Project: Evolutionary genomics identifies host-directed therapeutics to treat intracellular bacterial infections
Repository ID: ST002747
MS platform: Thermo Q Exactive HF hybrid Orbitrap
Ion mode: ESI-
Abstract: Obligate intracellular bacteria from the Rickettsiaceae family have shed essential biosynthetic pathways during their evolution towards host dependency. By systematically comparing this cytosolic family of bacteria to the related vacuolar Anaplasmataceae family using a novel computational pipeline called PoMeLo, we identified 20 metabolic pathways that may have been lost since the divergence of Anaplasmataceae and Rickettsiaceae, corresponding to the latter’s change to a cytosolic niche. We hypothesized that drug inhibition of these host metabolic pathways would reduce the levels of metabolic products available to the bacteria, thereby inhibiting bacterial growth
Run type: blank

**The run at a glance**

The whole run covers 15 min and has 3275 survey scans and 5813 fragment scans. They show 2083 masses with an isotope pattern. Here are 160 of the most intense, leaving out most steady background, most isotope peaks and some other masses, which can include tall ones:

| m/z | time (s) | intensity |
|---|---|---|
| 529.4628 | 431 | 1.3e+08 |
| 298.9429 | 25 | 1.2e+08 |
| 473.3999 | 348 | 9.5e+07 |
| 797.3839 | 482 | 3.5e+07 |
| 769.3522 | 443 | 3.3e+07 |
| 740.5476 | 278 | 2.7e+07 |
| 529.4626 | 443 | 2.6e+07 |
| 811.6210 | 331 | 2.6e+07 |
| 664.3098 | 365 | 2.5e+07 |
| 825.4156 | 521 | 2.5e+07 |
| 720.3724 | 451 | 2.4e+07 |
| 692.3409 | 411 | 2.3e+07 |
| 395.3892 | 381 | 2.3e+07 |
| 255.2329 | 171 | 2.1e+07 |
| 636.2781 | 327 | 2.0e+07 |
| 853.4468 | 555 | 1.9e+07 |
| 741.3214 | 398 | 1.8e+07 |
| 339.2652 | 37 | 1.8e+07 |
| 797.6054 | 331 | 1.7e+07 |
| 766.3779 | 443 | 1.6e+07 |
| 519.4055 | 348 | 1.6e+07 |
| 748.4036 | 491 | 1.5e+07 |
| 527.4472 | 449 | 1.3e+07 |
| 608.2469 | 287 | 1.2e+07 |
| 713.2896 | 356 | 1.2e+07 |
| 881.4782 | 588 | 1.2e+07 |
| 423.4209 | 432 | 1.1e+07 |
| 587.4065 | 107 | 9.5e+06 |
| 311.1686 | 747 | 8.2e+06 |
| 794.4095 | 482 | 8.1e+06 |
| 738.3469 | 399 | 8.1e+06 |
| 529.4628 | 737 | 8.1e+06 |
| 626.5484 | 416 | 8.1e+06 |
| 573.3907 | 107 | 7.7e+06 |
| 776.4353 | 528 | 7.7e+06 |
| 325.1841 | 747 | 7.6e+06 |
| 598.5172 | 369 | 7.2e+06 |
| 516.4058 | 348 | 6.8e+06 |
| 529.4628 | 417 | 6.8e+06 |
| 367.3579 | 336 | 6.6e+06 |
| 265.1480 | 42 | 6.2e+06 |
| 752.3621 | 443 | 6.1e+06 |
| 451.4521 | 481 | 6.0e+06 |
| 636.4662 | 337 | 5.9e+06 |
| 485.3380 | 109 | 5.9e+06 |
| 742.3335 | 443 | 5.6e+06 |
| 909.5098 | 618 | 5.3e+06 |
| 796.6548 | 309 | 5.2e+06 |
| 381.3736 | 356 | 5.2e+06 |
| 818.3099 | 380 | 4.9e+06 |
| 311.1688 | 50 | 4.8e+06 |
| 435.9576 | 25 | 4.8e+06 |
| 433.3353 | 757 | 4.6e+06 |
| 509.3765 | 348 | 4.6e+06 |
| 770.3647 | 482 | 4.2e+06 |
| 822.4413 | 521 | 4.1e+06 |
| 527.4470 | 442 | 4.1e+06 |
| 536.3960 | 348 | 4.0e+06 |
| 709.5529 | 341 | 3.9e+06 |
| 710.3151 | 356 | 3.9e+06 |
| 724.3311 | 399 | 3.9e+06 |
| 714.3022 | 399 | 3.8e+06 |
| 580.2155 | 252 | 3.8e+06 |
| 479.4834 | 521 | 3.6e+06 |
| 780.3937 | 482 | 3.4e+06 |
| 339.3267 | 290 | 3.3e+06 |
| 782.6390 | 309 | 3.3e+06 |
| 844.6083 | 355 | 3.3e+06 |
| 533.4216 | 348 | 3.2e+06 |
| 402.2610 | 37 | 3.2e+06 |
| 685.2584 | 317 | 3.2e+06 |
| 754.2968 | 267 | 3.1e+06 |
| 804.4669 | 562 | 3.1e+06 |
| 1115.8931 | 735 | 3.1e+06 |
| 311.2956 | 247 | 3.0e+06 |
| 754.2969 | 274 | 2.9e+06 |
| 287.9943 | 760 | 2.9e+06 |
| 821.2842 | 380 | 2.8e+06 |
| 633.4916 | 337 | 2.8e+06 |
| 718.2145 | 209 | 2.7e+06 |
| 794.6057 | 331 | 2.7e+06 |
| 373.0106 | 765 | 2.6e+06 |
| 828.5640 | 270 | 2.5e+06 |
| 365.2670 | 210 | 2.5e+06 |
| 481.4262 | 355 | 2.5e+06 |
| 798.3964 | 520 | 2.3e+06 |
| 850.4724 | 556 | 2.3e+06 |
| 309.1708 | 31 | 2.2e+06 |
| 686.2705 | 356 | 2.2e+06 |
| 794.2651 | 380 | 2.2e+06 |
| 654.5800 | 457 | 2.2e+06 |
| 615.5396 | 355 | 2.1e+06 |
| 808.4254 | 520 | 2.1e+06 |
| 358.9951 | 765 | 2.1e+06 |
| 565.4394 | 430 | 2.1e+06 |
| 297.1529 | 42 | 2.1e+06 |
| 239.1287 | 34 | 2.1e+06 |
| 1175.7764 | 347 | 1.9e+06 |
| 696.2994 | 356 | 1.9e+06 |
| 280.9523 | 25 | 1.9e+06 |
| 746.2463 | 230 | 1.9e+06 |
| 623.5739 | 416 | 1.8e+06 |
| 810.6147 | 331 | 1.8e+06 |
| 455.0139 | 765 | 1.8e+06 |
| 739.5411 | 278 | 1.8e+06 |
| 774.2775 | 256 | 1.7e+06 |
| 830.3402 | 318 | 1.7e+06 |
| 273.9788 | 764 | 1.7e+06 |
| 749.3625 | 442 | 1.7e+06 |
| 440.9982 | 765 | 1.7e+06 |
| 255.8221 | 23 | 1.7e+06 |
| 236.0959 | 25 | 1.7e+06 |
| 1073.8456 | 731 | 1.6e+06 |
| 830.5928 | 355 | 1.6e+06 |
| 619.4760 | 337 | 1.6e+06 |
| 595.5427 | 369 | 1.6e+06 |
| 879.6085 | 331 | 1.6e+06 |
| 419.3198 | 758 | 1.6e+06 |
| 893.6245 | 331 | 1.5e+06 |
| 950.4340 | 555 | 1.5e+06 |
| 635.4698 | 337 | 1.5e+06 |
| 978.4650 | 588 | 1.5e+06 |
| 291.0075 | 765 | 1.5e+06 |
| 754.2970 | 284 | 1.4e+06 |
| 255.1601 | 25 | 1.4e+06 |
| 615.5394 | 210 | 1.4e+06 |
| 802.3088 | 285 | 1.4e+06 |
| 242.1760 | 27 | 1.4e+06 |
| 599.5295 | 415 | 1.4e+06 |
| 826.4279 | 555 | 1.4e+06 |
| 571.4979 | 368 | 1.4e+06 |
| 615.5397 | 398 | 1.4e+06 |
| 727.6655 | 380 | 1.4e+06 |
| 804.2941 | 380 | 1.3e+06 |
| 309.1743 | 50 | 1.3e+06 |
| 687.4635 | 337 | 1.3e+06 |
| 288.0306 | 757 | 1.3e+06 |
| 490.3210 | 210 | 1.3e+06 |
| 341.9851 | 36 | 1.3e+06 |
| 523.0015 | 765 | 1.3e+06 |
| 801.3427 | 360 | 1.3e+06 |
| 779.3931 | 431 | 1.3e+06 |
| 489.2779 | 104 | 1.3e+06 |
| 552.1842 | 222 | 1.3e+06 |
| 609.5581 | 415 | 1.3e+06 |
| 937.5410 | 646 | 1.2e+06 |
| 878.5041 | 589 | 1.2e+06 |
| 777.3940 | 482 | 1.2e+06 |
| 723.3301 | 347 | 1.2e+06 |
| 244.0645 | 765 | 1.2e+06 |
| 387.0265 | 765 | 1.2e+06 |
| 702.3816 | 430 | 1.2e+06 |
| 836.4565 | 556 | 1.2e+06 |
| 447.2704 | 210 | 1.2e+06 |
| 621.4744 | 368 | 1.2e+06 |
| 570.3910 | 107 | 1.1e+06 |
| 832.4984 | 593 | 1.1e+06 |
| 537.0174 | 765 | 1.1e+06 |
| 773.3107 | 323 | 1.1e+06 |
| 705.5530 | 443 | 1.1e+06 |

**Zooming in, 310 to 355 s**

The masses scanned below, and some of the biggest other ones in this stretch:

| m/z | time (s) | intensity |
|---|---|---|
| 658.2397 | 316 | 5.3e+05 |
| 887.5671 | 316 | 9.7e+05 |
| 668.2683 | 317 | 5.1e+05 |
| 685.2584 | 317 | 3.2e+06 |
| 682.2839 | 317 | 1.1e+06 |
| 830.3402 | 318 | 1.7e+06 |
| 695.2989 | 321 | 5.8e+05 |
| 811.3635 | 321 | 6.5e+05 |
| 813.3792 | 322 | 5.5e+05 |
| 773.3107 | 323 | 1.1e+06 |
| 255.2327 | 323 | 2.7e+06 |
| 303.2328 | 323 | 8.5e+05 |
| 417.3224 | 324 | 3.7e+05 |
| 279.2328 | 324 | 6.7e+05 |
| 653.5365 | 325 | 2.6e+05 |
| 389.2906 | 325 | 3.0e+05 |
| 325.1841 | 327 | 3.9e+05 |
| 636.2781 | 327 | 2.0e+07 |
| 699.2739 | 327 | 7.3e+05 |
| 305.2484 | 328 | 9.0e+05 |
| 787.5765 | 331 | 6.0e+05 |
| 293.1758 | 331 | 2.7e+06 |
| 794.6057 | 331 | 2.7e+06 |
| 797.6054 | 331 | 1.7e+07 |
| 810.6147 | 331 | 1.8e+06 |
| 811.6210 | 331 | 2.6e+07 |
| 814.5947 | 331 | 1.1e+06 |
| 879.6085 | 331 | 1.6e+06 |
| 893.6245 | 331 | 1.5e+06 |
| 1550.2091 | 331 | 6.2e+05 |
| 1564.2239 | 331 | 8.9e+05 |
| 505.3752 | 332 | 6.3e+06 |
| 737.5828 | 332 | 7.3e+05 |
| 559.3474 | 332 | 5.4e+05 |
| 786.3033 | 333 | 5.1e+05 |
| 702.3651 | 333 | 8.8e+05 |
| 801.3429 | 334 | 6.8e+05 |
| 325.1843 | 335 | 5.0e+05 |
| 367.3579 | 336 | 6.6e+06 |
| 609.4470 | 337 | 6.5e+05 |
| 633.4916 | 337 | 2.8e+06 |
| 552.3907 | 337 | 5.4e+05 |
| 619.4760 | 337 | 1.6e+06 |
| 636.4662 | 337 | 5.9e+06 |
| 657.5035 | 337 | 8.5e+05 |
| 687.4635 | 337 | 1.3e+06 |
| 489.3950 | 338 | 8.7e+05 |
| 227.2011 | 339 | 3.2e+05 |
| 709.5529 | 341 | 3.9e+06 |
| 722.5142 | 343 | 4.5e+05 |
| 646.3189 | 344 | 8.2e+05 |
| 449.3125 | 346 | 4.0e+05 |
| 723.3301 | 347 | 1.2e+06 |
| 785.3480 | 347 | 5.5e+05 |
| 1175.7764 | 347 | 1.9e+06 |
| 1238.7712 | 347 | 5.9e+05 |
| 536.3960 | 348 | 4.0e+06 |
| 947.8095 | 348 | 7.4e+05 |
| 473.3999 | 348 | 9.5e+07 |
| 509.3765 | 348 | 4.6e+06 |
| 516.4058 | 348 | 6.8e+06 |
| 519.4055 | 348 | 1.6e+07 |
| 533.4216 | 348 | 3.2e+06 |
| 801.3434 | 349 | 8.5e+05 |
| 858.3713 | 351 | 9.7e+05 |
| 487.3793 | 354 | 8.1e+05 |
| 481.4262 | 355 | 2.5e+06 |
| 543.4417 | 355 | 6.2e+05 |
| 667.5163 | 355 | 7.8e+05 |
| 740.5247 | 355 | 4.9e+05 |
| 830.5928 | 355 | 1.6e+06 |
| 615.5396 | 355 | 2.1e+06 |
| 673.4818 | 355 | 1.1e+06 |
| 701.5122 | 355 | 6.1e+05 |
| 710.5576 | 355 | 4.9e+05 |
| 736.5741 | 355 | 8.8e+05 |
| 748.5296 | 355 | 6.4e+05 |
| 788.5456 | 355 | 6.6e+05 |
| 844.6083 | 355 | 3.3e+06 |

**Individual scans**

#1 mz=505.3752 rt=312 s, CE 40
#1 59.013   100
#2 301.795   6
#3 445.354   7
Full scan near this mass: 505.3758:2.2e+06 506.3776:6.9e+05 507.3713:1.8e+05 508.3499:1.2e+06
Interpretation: Best ion formula, uncertain: C27H53O8-. A better scan would help confirm this.

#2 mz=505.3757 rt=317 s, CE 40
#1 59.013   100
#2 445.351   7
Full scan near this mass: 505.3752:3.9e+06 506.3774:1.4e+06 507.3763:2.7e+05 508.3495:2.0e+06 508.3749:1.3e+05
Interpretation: Best ion formula, uncertain: C27H53O8-. A better scan would help confirm this.

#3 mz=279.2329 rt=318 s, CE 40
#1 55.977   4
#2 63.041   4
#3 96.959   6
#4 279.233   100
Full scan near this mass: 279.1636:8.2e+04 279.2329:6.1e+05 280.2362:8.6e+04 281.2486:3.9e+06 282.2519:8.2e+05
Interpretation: Best ion formula, uncertain: C18H31O2-.

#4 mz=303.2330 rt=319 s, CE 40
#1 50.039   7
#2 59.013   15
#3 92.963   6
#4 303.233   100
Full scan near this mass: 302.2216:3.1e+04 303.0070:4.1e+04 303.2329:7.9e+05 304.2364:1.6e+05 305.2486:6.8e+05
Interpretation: C20H31O2-; most likely C20H32O2 as [M-H]-. No structure assigned.

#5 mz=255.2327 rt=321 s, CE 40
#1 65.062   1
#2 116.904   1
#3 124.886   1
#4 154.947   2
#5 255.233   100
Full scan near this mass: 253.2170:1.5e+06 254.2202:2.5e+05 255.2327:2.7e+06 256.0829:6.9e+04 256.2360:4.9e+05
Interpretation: Best ion formula, uncertain: C16H31O2-. May be an in-source fragment.

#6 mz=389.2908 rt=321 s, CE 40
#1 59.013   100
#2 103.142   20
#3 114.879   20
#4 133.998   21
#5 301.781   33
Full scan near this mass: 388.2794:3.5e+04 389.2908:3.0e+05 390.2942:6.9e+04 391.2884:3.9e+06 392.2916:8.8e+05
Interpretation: Best ion formula, uncertain: C21H41O6-.

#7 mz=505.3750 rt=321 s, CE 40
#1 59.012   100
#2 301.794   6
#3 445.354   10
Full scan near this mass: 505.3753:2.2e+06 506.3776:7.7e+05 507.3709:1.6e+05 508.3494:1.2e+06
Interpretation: Best ion formula, uncertain: C27H53O8-. A better scan would help confirm this.

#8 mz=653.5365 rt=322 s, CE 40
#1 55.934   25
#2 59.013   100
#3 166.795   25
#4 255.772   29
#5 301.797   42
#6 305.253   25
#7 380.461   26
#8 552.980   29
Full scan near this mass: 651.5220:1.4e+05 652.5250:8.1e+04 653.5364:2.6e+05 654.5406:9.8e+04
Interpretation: Best ion formula, uncertain: C39H73O7-. Much of the strong signal is not assigned to this ion.

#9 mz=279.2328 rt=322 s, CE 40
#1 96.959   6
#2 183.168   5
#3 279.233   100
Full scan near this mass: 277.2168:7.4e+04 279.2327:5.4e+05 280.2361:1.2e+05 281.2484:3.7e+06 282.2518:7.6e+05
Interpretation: Best ion formula, uncertain: C18H31O2-. A better scan would help confirm this.

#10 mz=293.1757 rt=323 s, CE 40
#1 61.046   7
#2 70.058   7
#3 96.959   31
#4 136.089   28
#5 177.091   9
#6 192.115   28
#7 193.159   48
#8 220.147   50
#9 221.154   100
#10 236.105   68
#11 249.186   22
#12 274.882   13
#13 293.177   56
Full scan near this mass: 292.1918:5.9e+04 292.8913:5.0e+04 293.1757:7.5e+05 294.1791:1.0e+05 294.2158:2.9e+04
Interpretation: Mass differences fit CO2 to 249.186. Formula candidates: C17H25O4-, score 0.88. Assuming C17H25O4-: fragment formulas: 249.186 C16H25O2-, 221.154 C14H21O2-. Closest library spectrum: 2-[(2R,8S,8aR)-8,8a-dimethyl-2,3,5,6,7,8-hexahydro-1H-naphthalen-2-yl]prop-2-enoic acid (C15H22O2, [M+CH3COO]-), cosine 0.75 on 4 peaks; too weak to name it.

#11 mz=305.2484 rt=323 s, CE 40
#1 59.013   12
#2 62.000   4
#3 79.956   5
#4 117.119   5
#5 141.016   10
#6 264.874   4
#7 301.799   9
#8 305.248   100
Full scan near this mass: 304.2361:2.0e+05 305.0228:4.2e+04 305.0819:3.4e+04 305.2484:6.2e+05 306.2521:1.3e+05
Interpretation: Best ion formula, uncertain: C20H33O2-. May be an in-source fragment.

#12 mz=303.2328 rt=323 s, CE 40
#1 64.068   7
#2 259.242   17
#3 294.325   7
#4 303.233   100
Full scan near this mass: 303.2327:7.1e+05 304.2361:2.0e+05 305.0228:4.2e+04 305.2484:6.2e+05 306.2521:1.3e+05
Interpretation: C20H31O2-; most likely C20H32O2 as [M-H]-. No structure assigned.
Annotated peaks: 303.233 C20H31O2- precursor | 259.242 C19H31-

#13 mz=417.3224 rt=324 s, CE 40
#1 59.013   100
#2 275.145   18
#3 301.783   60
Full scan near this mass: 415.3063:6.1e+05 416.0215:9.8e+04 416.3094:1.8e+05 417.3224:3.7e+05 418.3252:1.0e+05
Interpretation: Best ion formula, uncertain: C23H45O6-. Another ion of the same compound would help confirm this.

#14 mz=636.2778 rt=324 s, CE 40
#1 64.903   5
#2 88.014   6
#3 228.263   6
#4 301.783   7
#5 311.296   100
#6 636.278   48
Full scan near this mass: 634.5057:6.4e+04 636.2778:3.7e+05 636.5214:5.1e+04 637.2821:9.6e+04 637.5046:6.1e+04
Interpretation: Formula candidates: C28H47NO13P-, score 0.31. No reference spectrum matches.

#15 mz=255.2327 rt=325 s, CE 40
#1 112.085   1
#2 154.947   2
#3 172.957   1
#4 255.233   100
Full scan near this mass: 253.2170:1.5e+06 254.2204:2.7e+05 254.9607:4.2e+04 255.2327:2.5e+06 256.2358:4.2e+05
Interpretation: Best ion formula, uncertain: C16H31O2-. A better scan would help confirm this.

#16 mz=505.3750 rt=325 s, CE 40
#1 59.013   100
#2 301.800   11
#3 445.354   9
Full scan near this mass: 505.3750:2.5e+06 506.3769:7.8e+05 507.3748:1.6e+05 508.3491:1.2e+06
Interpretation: Best ion formula, uncertain: C27H53O8-. A better scan would help confirm this.

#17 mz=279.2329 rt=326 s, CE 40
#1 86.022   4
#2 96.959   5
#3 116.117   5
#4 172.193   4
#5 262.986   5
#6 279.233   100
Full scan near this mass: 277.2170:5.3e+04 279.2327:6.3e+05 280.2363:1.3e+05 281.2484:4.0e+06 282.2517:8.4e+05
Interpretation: Best ion formula, uncertain: C18H31O2-.

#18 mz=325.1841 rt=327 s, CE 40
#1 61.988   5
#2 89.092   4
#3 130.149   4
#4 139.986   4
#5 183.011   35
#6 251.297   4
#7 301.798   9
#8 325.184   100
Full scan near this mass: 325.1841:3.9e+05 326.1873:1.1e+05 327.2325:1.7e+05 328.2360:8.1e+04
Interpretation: Best ion formula, uncertain: C18H29O3S-. A better scan would help confirm this.

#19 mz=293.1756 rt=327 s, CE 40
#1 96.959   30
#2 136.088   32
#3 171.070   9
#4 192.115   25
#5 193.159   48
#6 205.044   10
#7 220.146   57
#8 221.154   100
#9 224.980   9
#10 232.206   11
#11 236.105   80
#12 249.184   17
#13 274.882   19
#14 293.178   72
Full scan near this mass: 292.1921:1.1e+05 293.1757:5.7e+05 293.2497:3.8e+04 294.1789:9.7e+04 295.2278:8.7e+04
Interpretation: Best ion formula, uncertain: C17H25O4-. This spectrum alone may not be enough to confirm it.
Annotated peaks: 293.178 C17H25O4- precursor | 236.105 C13H16O4-• | 221.154 C14H21O2- | 193.159 C13H21O- | 192.115 C12H16O2-•

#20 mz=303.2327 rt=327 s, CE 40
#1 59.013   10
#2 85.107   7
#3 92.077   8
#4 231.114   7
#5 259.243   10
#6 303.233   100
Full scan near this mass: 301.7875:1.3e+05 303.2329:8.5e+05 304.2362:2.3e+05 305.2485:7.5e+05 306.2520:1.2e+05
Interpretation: C20H31O2-; most likely C20H32O2 as [M-H]-. No structure assigned.

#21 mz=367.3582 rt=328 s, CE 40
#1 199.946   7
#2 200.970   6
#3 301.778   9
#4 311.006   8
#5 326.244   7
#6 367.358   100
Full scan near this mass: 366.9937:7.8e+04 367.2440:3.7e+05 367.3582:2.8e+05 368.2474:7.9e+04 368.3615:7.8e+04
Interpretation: Best ion formula, uncertain: C24H47O2-. The spectrum may be mixed.

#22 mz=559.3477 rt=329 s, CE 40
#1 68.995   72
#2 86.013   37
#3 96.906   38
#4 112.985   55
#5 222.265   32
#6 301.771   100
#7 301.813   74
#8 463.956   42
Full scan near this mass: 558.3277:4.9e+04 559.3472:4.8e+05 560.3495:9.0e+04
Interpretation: Best ion formula, uncertain: C27H52NaO10-. Another ion of the same compound would help confirm this. Much of the strong signal is not assigned to this ion.

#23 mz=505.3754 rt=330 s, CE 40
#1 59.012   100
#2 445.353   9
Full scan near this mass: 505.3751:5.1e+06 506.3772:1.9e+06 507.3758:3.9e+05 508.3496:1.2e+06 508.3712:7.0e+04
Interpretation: Formula candidates: C28H49N4O4-, score 0.14. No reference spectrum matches.

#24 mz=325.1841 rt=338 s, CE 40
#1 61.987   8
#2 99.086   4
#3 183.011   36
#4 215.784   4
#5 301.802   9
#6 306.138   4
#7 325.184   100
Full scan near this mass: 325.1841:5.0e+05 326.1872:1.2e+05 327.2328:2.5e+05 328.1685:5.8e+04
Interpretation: Ion formula C18H29O3S-; adduct and structure open. Class: Benzene and substituted derivatives.
Annotated peaks: 325.184 C18H29O3S- precursor | 183.011 C8H7O3S-

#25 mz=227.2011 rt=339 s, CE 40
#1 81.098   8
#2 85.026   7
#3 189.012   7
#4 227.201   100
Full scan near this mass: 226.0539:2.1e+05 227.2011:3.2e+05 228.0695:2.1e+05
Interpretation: Ion formula C14H27O2-; adduct and structure open. May be an in-source fragment.

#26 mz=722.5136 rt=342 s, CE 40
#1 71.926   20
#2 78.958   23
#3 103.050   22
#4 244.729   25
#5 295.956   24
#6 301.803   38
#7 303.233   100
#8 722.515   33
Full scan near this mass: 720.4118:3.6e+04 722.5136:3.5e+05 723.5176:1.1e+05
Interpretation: Best ion formula, uncertain: C41H73NO7P-.

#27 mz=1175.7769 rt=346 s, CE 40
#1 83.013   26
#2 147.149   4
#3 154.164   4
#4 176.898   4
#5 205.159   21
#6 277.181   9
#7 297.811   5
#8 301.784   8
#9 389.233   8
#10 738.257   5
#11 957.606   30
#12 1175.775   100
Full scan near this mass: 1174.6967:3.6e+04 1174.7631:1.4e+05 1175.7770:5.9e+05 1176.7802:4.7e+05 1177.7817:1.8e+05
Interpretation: Ion formula C73H107O12-; adduct and structure open.

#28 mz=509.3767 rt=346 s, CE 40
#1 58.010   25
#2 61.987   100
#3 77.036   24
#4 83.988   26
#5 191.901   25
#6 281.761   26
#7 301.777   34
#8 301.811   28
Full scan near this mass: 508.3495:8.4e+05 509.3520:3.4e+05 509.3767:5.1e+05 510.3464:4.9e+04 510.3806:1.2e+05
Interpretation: Ion formula C31H54ClO3-; adduct and structure open. Another ion of the same compound would help confirm this. Much of the strong signal is not assigned to this ion.

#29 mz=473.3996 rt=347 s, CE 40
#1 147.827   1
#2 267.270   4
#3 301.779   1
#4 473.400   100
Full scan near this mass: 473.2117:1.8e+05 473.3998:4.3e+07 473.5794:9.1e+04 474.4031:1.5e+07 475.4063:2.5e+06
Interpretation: Appears at about the same time as scan 28, and the two masses fit one molecule, C31H54O3, as [M+Cl]- there and [M-H]- here. The ion is then C31H53O3-.
Possible structures for C31H54O3 [M-H]- (probability): octadecyl 2-[(4-hydroxyphenyl)methyl]-3,3-dimethylbutanoate, CCCCCCCCCCCCCCCCCCOC(=O)C(Cc1ccc(O)cc1)C(C)(C)C, p=0.12 | octadecyl 3-(2-butyl-4-hydroxyphenyl)propanoate, CCCCCCCCCCCCCCCCCCOC(=O)CCc1ccc(O)cc1CCCC, p=0.06 | octadecyl 3-(3-butyl-4-hydroxyphenyl)propanoate, CCCCCCCCCCCCCCCCCCOC(=O)CCc1ccc(O)c(CCCC)c1, p=0.05 | octadecyl 3-(4-hydroxyphenyl)heptanoate, CCCCCCCCCCCCCCCCCCOC(=O)CC(CCCC)c1ccc(O)cc1, p=0.03 | other, p=0.74
Annotated peaks: 473.400 C31H53O3- precursor | 267.270 C18H35O-

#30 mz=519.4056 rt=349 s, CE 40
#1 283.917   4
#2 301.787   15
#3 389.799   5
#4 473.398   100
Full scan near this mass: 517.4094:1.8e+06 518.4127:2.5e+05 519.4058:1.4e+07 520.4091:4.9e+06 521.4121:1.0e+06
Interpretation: Appears at about the same time as scan 28, and the two masses fit one molecule, C31H54O3, as [M+Cl]- there and [M+HCOO]- here. So this ion is probably C32H55O5-.
Annotated peaks: 473.398 C31H53O3-

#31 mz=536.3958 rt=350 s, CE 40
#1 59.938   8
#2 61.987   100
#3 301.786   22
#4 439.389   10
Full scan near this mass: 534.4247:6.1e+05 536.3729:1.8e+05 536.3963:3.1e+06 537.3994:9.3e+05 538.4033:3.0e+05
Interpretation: Comes out with scan 28, and together they fit one molecule, C31H54O3, as [M+Cl]- there and [M+NO3]- here. So this ion is probably C31H54NO6-.

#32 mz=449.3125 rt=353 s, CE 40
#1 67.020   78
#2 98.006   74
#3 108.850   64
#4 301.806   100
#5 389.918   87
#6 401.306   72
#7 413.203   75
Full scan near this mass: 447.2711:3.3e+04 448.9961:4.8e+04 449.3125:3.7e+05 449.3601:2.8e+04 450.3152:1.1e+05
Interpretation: Best ion formula, uncertain: C23H45O8-. May be an in-source fragment. Much of the strong signal is not assigned to this ion.

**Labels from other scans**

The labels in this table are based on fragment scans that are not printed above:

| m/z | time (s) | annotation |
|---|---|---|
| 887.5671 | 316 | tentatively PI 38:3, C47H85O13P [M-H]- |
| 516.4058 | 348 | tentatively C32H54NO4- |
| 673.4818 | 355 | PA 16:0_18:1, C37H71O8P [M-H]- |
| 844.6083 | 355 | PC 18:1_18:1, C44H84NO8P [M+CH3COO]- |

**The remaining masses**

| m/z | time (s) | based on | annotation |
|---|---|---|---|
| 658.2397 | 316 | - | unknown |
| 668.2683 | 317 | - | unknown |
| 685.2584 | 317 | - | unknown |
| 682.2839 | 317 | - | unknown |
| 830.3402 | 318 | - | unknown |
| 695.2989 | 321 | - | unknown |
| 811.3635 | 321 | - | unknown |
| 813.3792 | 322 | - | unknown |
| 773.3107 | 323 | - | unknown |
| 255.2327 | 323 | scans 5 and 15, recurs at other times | tentatively C16H31O2- (perhaps background, or a peak's tail) |
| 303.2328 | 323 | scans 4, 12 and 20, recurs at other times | probably C20H32O2 [M-H]- (perhaps background, or a peak's tail) |
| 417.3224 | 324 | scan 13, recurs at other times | tentatively C23H45O6- (perhaps background, or a peak's tail) |
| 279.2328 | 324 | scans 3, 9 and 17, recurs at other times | tentatively C18H31O2- (perhaps background, or a peak's tail) |
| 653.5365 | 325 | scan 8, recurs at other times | tentatively C39H73O7- (the spectrum may be mixed) (perhaps background, or a peak's tail) |
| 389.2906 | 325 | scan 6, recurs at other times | tentatively C21H41O6- (perhaps background, or a peak's tail) |
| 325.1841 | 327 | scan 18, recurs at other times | tentatively C18H29O3S- (perhaps background, or a peak's tail) |
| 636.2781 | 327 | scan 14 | unknown |
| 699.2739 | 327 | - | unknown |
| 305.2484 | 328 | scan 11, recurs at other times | tentatively C20H33O2- (perhaps background, or a peak's tail) |
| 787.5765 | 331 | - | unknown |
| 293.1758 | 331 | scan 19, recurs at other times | tentatively C17H25O4- (perhaps background, or a peak's tail) |
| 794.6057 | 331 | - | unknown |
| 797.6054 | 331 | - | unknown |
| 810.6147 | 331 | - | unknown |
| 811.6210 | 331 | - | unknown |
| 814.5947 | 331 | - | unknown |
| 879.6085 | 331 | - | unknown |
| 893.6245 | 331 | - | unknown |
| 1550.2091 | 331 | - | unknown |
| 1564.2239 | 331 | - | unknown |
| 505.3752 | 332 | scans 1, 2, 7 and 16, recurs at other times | tentatively C27H53O8- (perhaps background, or a peak's tail) |
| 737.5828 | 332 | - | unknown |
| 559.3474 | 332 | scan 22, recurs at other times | tentatively C27H52NaO10- (the spectrum may be mixed) (perhaps background, or a peak's tail) |
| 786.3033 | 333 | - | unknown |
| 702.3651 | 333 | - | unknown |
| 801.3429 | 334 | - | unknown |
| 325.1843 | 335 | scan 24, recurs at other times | C18H29O3S- (perhaps background, or a peak's tail) |
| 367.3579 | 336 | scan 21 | tentatively C24H47O2- (the spectrum may be mixed) |
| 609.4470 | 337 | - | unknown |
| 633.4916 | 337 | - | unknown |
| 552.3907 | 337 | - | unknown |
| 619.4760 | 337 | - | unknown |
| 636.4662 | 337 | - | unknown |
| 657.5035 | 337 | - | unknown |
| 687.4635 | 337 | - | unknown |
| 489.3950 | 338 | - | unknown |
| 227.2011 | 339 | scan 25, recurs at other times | probably C14H27O2- (perhaps background, or a peak's tail) |
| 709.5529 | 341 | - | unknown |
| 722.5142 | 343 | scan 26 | tentatively C41H73NO7P- |
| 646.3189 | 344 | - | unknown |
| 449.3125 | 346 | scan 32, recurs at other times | tentatively C23H45O8- (the spectrum may be mixed) (perhaps background, or a peak's tail) |
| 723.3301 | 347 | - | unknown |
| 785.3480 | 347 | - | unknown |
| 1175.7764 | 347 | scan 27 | probably C73H107O12- |
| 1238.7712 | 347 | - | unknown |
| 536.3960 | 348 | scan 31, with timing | probably [M+NO3]- of the molecule that gives 473.3999 (C31H54O3) |
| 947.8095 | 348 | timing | probably [2M-H]- of the molecule that gives 473.3999 (C31H54O3) |
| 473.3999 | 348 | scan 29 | C31H53O3-, which with 519.4055, 533.4216, 509.3765, 536.3960 and 947.8095 fits [M-H]- of C31H54O3 |
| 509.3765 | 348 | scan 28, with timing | probably [M+Cl]- of the molecule that gives 473.3999 (C31H54O3) |
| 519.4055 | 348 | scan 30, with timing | probably [M+HCOO]- of the molecule that gives 473.3999 (C31H54O3) |
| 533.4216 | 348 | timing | probably [M+CH3COO]- of the molecule that gives 473.3999 (C31H54O3) |
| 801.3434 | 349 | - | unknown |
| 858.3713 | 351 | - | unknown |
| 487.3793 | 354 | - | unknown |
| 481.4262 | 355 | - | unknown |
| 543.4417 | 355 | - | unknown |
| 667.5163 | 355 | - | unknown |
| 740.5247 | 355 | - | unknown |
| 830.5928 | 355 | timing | probably [M+HCOO]- of the molecule that gives 844.6083 (PC 18:1_18:1) |
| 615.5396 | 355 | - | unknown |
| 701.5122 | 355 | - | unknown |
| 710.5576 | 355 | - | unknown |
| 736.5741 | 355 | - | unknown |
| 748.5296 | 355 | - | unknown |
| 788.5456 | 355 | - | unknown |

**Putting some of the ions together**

- At 348 s, 6 masses probably come from one molecule, C31H54O3: 473.3999 [M-H]-, 519.4055 [M+HCOO]-, 533.4216 [M+CH3COO]-, 509.3765 [M+Cl]-, 536.3960 [M+NO3]- and 947.8095 [2M-H]-.
- At 355 s, 2 masses probably come from one molecule, PC 18:1_18:1 (C44H84NO8P): 844.6083 [M+CH3COO]- and 830.5928 [M+HCOO]-.